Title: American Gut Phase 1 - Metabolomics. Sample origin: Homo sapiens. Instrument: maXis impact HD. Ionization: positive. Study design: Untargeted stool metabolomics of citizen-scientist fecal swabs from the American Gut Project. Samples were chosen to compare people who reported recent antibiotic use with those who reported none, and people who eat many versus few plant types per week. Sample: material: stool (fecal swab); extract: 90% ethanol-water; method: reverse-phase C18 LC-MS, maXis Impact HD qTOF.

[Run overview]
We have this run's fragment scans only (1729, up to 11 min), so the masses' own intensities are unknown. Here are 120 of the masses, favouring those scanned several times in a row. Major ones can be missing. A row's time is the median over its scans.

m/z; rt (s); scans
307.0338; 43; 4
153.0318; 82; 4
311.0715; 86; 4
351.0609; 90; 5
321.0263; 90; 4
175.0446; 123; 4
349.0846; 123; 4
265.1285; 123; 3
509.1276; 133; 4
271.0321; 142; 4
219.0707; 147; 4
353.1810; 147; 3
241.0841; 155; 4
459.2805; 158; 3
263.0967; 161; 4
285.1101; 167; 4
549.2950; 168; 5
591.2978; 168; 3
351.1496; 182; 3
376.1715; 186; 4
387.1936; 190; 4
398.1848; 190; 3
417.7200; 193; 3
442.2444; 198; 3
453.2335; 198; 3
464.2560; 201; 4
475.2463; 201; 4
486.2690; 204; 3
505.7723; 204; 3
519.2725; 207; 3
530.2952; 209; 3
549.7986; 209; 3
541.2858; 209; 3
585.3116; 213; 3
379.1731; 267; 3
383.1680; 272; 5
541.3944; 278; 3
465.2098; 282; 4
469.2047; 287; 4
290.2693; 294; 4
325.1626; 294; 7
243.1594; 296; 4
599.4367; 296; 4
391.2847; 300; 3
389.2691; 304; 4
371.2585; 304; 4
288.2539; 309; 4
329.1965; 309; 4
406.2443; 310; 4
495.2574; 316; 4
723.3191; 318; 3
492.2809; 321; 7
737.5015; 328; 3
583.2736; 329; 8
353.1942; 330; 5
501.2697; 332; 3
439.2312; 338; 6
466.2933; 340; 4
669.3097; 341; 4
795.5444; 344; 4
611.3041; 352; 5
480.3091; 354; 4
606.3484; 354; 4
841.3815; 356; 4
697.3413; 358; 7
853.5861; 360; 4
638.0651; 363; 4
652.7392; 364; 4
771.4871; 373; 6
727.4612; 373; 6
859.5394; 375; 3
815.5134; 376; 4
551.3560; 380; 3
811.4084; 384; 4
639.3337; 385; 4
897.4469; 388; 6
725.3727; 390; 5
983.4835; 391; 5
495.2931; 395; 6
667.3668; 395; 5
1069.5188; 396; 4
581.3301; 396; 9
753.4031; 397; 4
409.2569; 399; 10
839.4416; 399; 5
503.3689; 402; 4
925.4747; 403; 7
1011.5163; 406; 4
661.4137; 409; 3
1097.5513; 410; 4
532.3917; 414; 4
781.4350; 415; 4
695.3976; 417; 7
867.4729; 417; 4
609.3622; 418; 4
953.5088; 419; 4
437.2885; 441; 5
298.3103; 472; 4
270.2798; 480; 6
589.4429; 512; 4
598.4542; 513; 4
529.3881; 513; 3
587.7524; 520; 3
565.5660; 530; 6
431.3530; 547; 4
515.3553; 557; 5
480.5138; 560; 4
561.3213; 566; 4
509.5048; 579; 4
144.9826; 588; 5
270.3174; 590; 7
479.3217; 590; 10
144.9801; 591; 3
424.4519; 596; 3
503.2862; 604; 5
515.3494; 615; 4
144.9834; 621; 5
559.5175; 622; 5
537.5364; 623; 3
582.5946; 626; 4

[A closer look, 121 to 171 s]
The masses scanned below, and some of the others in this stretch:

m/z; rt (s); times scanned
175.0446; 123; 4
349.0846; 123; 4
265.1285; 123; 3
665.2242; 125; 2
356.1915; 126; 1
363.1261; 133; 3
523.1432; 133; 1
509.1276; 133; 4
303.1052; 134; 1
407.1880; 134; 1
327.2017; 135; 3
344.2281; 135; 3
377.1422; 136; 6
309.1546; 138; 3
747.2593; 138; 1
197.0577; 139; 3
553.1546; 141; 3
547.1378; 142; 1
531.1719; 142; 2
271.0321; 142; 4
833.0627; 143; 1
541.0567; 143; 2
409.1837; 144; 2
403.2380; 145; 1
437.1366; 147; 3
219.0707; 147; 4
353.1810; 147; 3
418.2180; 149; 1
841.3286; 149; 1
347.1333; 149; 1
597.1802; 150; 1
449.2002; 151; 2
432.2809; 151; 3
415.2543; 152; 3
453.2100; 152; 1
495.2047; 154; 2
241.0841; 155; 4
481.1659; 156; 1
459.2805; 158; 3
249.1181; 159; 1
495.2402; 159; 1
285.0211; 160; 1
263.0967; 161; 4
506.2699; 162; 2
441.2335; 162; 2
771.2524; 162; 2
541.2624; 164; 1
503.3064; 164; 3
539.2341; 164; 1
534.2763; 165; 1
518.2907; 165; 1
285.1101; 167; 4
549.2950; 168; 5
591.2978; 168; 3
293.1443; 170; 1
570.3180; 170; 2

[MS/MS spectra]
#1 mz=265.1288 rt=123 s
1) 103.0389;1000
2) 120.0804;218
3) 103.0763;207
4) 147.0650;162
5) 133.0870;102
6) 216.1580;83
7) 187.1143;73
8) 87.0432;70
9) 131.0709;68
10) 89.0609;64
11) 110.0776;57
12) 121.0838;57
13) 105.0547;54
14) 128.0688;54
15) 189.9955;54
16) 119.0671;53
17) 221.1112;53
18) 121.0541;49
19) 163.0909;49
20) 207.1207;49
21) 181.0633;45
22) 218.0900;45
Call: Mass differences fit C6H10O5 to 103.0763. By mass alone: 131.0709 C6H11O3+, 120.0804 C8H10N+, 105.0547 C4H9O3+, 103.0389 C4H7O3+, 87.0432 C4H7O2+. Possible markers: 120.0804 (phenylalanine immonium). Formula candidates: C11H21O7+, score 0.22.

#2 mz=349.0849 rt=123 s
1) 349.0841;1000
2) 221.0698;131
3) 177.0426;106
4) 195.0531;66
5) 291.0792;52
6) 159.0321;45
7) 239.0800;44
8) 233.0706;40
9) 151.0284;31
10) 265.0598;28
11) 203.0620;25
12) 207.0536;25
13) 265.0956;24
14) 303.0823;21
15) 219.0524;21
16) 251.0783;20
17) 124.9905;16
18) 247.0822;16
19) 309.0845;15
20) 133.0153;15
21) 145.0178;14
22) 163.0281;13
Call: Reads as metal adduct ion. Confidence 0.53.

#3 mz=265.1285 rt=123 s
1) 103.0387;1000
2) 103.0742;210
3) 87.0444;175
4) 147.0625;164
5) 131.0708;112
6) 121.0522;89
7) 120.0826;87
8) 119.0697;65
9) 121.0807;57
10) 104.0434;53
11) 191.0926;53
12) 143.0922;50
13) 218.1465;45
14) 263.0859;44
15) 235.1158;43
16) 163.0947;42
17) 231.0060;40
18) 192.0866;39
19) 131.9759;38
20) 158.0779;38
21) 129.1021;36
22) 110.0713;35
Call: Best ion formula, uncertain: C11H21O7+. Confidence 0.64.
Fragment ions:
  235.1158: C10H19O6+ (CH2O lost)
  131.0708: C6H11O3+
  119.0697: C5H11O3+
  103.0742: C5H11O2+
  103.0387: C4H7O3+
  87.0444: C4H7O2+

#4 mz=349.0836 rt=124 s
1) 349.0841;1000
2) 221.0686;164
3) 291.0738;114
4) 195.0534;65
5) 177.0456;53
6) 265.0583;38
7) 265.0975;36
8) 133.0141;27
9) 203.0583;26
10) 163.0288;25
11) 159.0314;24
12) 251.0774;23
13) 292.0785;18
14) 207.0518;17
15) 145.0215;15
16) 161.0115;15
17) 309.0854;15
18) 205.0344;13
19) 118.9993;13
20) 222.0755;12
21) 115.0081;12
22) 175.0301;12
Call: Reads as metal adduct ion. Confidence 0.53.

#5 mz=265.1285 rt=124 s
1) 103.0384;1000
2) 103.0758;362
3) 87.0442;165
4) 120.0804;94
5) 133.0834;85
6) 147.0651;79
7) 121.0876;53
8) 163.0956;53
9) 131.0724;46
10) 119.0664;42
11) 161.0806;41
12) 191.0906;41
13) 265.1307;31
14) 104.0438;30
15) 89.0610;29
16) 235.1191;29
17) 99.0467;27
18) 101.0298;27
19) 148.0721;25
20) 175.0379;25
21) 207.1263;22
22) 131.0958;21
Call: Best ion formula, uncertain: C11H21O7+. Confidence 0.64.
Fragment ions:
  265.1307: precursor
  191.0906: C8H15O5+ (C3H6O2 lost)
  163.0956: C7H15O4+
  161.0806: C7H13O4+
  147.0651: C6H11O4+
  103.0758: C5H11O2+
  103.0384: C4H7O3+
  87.0442: C4H7O2+

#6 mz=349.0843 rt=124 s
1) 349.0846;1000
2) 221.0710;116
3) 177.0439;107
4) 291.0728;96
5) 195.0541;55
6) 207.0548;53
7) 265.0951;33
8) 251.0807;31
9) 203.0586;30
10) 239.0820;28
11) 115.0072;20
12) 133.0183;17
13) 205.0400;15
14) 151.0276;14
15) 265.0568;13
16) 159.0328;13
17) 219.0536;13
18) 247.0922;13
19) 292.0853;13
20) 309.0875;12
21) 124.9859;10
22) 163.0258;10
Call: Reads as metal adduct ion. Confidence 0.53.

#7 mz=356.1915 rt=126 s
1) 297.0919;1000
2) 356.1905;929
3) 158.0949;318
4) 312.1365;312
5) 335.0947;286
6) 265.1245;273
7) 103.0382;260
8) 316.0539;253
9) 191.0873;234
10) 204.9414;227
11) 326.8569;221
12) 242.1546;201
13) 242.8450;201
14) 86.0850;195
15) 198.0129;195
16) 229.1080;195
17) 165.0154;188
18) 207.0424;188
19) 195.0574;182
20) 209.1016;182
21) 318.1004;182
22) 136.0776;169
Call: By mass alone: 103.0382 C4H7O3+.

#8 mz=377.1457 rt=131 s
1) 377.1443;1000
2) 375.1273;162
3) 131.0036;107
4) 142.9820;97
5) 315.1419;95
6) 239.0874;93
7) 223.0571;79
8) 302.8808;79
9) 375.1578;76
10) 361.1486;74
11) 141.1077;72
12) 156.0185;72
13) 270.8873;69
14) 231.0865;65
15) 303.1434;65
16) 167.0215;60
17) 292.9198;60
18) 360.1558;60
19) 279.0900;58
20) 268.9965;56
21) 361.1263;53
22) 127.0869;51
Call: Mass differences fit C2H2O3 to 303.1434, C6H10O4 to 231.0865. By mass alone: 127.0869 C6H11N2O+.

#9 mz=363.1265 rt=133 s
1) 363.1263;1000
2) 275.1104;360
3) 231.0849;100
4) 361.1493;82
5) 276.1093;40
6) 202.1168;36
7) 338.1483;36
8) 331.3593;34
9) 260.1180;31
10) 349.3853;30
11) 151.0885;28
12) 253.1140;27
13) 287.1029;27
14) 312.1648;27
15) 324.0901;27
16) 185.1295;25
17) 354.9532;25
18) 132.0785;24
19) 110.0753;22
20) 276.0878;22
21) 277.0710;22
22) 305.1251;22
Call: Mass differences fit C5H8O4 to 231.0849.

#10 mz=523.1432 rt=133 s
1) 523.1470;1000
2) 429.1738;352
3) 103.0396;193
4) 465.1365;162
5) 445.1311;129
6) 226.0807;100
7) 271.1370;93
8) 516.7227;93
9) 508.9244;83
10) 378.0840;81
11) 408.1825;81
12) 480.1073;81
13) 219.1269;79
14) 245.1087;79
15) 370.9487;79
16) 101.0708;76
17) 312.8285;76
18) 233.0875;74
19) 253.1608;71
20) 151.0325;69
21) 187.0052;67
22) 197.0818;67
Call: By mass alone: 103.0396 C4H7O3+, 101.0708 C4H9N2O+.

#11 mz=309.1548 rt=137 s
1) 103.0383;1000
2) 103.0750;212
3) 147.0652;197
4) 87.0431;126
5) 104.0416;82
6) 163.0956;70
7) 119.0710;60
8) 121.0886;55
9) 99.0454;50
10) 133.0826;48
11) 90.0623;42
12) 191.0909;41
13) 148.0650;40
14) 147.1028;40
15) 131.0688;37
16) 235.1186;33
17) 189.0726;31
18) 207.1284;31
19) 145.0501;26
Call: Best ion formula, uncertain: C13H25O8+. Confidence 0.79.
Fragment ions:
  191.0909: C8H15O5+
  163.0956: C7H15O4+
  147.0652: C6H11O4+
  119.0710: C5H11O3+
  103.0750: C5H11O2+
  103.0383: C4H7O3+
  87.0431: C4H7O2+

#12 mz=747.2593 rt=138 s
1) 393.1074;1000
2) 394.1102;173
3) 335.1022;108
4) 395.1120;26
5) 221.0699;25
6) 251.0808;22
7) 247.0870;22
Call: Formula only (level 4): ion C28H48N2O19P+; adduct uncertain.

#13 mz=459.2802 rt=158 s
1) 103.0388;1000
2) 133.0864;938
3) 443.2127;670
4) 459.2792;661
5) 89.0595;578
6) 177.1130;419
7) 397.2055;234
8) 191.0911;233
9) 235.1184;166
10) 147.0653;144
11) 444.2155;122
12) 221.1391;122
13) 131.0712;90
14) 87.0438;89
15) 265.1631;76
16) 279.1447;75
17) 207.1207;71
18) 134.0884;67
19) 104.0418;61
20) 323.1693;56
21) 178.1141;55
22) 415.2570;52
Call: Likely decaethylene glycol, OCCOCCOCCOCCOCCOCCOCCOCCOCCOCCO (C20H42O11, [M+H]+). Confidence 0.72. Likely class: Organooxygen compounds.
Fragment ions:
  459.2792: precursor
  397.2055: C17H33O10+
  265.1631: C12H25O6+
  235.1184: C10H19O6+
  221.1391: C10H21O5+
  191.0911: C8H15O5+
  147.0653: C6H11O4+
  103.0388: C4H7O3+
  89.0595: C4H9O2+
  87.0438: C4H7O2+
Structure candidates for C20H42O11 [M+H]+, most likely first:
  72% decaethylene glycol, OCCOCCOCCOCCOCCOCCOCCOCCOCCOCCO
  28% something else

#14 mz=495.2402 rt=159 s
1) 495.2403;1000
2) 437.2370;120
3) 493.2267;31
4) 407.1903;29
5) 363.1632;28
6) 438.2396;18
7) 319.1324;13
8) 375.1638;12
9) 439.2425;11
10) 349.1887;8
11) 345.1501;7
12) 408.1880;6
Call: Best ion formula, uncertain: C20H40NaO12+. A better scan would help confirm this. Confidence 0.79.
Fragment ions:
  495.2403: precursor
  363.1632: C14H28NaO9+
  345.1501: C14H26NaO8+

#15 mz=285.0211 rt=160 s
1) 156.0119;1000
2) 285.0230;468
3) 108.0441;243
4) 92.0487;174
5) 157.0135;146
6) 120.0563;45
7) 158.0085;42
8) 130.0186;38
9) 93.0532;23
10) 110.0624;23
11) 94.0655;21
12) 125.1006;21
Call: Composition C10H10ClN4O2S+; not identified further. Confidence 1.00. Likely class: Benzene and substituted derivatives.
Fragment ions:
  285.0230: precursor
  156.0119: C6H6NO2S+
  108.0441: C6H6NO+
  92.0487: C6H6N+

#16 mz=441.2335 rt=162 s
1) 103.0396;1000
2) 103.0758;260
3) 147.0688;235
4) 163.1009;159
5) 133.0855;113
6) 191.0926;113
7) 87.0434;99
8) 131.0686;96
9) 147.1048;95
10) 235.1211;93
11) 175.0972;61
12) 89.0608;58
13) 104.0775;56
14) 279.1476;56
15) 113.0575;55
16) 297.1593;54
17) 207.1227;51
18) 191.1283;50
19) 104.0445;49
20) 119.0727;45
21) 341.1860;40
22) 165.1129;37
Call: By mass alone: 103.0758 C5H11O2+, 103.0396 C4H7O3+, 87.0434 C4H7O2+.

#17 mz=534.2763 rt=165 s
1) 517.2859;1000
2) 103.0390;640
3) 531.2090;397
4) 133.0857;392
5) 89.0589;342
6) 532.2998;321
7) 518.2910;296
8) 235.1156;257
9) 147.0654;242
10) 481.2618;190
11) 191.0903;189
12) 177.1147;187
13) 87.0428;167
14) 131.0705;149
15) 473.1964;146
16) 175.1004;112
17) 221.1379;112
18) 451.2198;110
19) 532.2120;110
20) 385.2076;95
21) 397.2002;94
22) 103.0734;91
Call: By mass alone: 131.0705 C6H11O3+, 103.0390 C4H7O3+, 89.0589 C4H9O2+. Possible markers: 89.0589 (polyethylene glycol unit).

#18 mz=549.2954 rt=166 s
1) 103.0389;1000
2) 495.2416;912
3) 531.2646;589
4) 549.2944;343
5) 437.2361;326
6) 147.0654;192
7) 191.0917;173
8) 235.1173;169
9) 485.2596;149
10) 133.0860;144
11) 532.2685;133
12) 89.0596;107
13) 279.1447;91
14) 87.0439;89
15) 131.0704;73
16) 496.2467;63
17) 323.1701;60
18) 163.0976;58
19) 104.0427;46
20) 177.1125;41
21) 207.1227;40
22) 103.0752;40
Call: By mass alone: 131.0704 C6H11O3+, 103.0389 C4H7O3+, 89.0596 C4H9O2+, 87.0439 C4H7O2+.

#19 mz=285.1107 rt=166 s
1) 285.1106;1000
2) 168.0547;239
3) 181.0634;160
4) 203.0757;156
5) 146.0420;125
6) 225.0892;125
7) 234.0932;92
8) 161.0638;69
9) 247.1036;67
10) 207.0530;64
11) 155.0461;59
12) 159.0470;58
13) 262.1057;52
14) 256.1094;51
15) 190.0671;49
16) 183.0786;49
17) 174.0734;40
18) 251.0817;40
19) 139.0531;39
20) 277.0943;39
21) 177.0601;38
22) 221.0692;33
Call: Best ion formula, uncertain: C15H18NaO4+. A better scan would help confirm this.

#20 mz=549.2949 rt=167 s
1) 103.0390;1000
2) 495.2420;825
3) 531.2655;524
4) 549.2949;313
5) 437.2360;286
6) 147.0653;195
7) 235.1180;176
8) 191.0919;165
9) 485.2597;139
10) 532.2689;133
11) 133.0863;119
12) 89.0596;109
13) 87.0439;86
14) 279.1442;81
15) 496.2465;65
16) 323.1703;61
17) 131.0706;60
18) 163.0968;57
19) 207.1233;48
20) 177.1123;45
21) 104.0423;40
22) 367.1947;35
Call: By mass alone: 131.0706 C6H11O3+, 103.0390 C4H7O3+, 89.0596 C4H9O2+, 87.0439 C4H7O2+.

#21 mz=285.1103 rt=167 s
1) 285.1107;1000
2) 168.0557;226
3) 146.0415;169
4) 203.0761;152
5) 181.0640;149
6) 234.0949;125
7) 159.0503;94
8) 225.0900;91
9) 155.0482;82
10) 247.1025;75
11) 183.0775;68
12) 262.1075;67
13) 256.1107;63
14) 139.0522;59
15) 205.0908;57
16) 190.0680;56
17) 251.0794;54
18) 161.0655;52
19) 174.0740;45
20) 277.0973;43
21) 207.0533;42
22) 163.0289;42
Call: Best ion formula, uncertain: C15H18NaO4+. A better scan would help confirm this.

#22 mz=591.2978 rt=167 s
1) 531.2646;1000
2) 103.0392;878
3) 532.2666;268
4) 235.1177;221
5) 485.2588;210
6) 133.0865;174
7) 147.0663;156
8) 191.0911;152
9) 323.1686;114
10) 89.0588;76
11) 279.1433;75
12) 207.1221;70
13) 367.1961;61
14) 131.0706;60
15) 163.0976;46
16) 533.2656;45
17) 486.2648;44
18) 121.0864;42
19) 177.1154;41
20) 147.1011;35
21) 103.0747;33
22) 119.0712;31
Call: By mass alone: 131.0706 C6H11O3+, 103.0392 C4H7O3+, 89.0588 C4H9O2+.

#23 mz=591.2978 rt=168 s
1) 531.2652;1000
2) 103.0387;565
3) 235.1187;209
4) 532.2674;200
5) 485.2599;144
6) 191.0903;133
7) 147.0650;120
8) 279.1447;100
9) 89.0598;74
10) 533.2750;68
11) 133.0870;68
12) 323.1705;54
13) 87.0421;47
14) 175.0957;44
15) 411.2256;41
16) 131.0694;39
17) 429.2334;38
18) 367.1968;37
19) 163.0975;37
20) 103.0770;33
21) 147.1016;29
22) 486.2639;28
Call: By mass alone: 103.0387 C4H7O3+, 89.0598 C4H9O2+.

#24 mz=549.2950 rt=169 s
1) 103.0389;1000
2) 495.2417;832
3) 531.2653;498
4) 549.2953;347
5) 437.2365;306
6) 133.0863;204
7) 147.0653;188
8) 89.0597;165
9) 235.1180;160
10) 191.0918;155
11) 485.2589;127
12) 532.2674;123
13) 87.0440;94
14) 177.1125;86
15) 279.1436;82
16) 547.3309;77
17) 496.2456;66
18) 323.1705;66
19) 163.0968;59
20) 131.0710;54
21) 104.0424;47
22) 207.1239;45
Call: By mass alone: 103.0389 C4H7O3+, 89.0597 C4H9O2+, 87.0440 C4H7O2+. Possible markers: 89.0597 (polyethylene glycol unit).

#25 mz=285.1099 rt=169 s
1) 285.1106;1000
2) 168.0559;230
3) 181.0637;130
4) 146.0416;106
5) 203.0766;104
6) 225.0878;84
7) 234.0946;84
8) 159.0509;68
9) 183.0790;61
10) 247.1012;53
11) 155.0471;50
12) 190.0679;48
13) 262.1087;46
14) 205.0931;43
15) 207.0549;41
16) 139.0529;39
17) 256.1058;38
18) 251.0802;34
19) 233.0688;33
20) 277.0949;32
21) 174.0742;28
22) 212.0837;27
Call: Best ion formula, uncertain: C15H18NaO4+. A better scan would help confirm this.

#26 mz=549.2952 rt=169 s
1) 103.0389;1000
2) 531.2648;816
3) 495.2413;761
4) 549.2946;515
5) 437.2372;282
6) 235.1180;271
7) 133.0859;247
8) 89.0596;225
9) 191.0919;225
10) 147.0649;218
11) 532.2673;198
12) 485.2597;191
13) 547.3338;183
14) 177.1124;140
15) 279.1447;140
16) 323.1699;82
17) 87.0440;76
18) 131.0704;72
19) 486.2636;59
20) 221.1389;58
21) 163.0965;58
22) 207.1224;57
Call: By mass alone: 131.0704 C6H11O3+, 103.0389 C4H7O3+, 89.0596 C4H9O2+, 87.0440 C4H7O2+. Possible markers: 89.0596 (polyethylene glycol unit).

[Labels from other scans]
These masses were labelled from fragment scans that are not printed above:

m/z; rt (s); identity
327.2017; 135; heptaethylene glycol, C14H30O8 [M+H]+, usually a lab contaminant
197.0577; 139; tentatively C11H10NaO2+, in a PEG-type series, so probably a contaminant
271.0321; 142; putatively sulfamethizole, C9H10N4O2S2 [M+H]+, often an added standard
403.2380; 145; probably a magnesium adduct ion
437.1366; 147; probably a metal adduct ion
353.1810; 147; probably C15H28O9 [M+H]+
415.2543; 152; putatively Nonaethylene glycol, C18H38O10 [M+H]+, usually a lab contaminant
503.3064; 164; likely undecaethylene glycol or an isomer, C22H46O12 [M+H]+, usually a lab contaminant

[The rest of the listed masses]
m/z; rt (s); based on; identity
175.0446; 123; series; likely a PEG-type polymer or detergent, in a series with steps of C2H4O
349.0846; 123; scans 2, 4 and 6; probably a metal adduct ion
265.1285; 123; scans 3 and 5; tentatively C11H21O7+
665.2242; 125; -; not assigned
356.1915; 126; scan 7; not assigned
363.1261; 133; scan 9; not assigned
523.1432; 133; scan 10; not assigned
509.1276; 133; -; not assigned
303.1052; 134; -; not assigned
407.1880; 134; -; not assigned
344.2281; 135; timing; probably [M+NH4]+ of the molecule that gives 327.2017 (heptaethylene glycol), usually a lab contaminant
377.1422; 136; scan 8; not assigned
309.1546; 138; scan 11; tentatively C13H25O8+
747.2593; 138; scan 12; C28H48N2O19P+
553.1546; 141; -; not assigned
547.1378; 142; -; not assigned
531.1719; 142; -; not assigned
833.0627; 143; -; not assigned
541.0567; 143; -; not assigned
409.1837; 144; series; likely a PEG-type polymer or detergent, in a series with steps of C2H4O
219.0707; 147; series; likely a PEG-type polymer or detergent, in a series with steps of C2H4O
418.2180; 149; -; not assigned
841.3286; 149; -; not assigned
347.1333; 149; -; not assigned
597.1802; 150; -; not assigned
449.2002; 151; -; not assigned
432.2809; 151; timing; probably [M+NH4]+ of the molecule that gives 415.2543 (putatively Nonaethylene glycol), usually a lab contaminant
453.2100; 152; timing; probably [M+K]+ of the molecule that gives 415.2543 (putatively Nonaethylene glycol), usually a lab contaminant
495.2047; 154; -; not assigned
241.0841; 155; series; likely a PEG-type polymer or detergent, in a series with steps of C2H4O
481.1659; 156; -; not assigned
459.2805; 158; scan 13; likely decaethylene glycol, C20H42O11 [M+H]+, usually a lab contaminant
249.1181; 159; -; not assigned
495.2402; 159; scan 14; tentatively C20H40NaO12+
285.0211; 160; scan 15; C10H10ClN4O2S+
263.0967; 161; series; likely a PEG-type polymer or detergent, in a series with steps of C2H4O
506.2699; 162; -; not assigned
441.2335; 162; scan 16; not assigned
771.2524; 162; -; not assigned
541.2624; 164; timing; probably [M+K]+ of the molecule that gives 503.3064 (likely undecaethylene glycol or an isomer), usually a lab contaminant
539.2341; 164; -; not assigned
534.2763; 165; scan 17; not assigned
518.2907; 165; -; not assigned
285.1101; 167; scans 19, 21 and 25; tentatively C15H18NaO4+, in a PEG-type series, so probably a contaminant
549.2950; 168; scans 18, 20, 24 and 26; not assigned
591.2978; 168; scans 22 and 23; not assigned
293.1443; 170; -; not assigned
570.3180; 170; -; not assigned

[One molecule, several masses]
- At 135 s, 2 masses probably come from one molecule, heptaethylene glycol (C14H30O8), usually a lab contaminant: 327.2017 [M+H]+ and 344.2281 [M+NH4]+.
- At 152 s, 3 masses probably come from one molecule, putatively Nonaethylene glycol (C18H38O10), usually a lab contaminant: 415.2543 [M+H]+, 432.2809 [M+NH4]+ and 453.2100 [M+K]+.
- At 164 s, 2 masses probably come from one molecule, likely undecaethylene glycol or an isomer (C22H46O12), usually a lab contaminant: 503.3064 [M+H]+ and 541.2624 [M+K]+.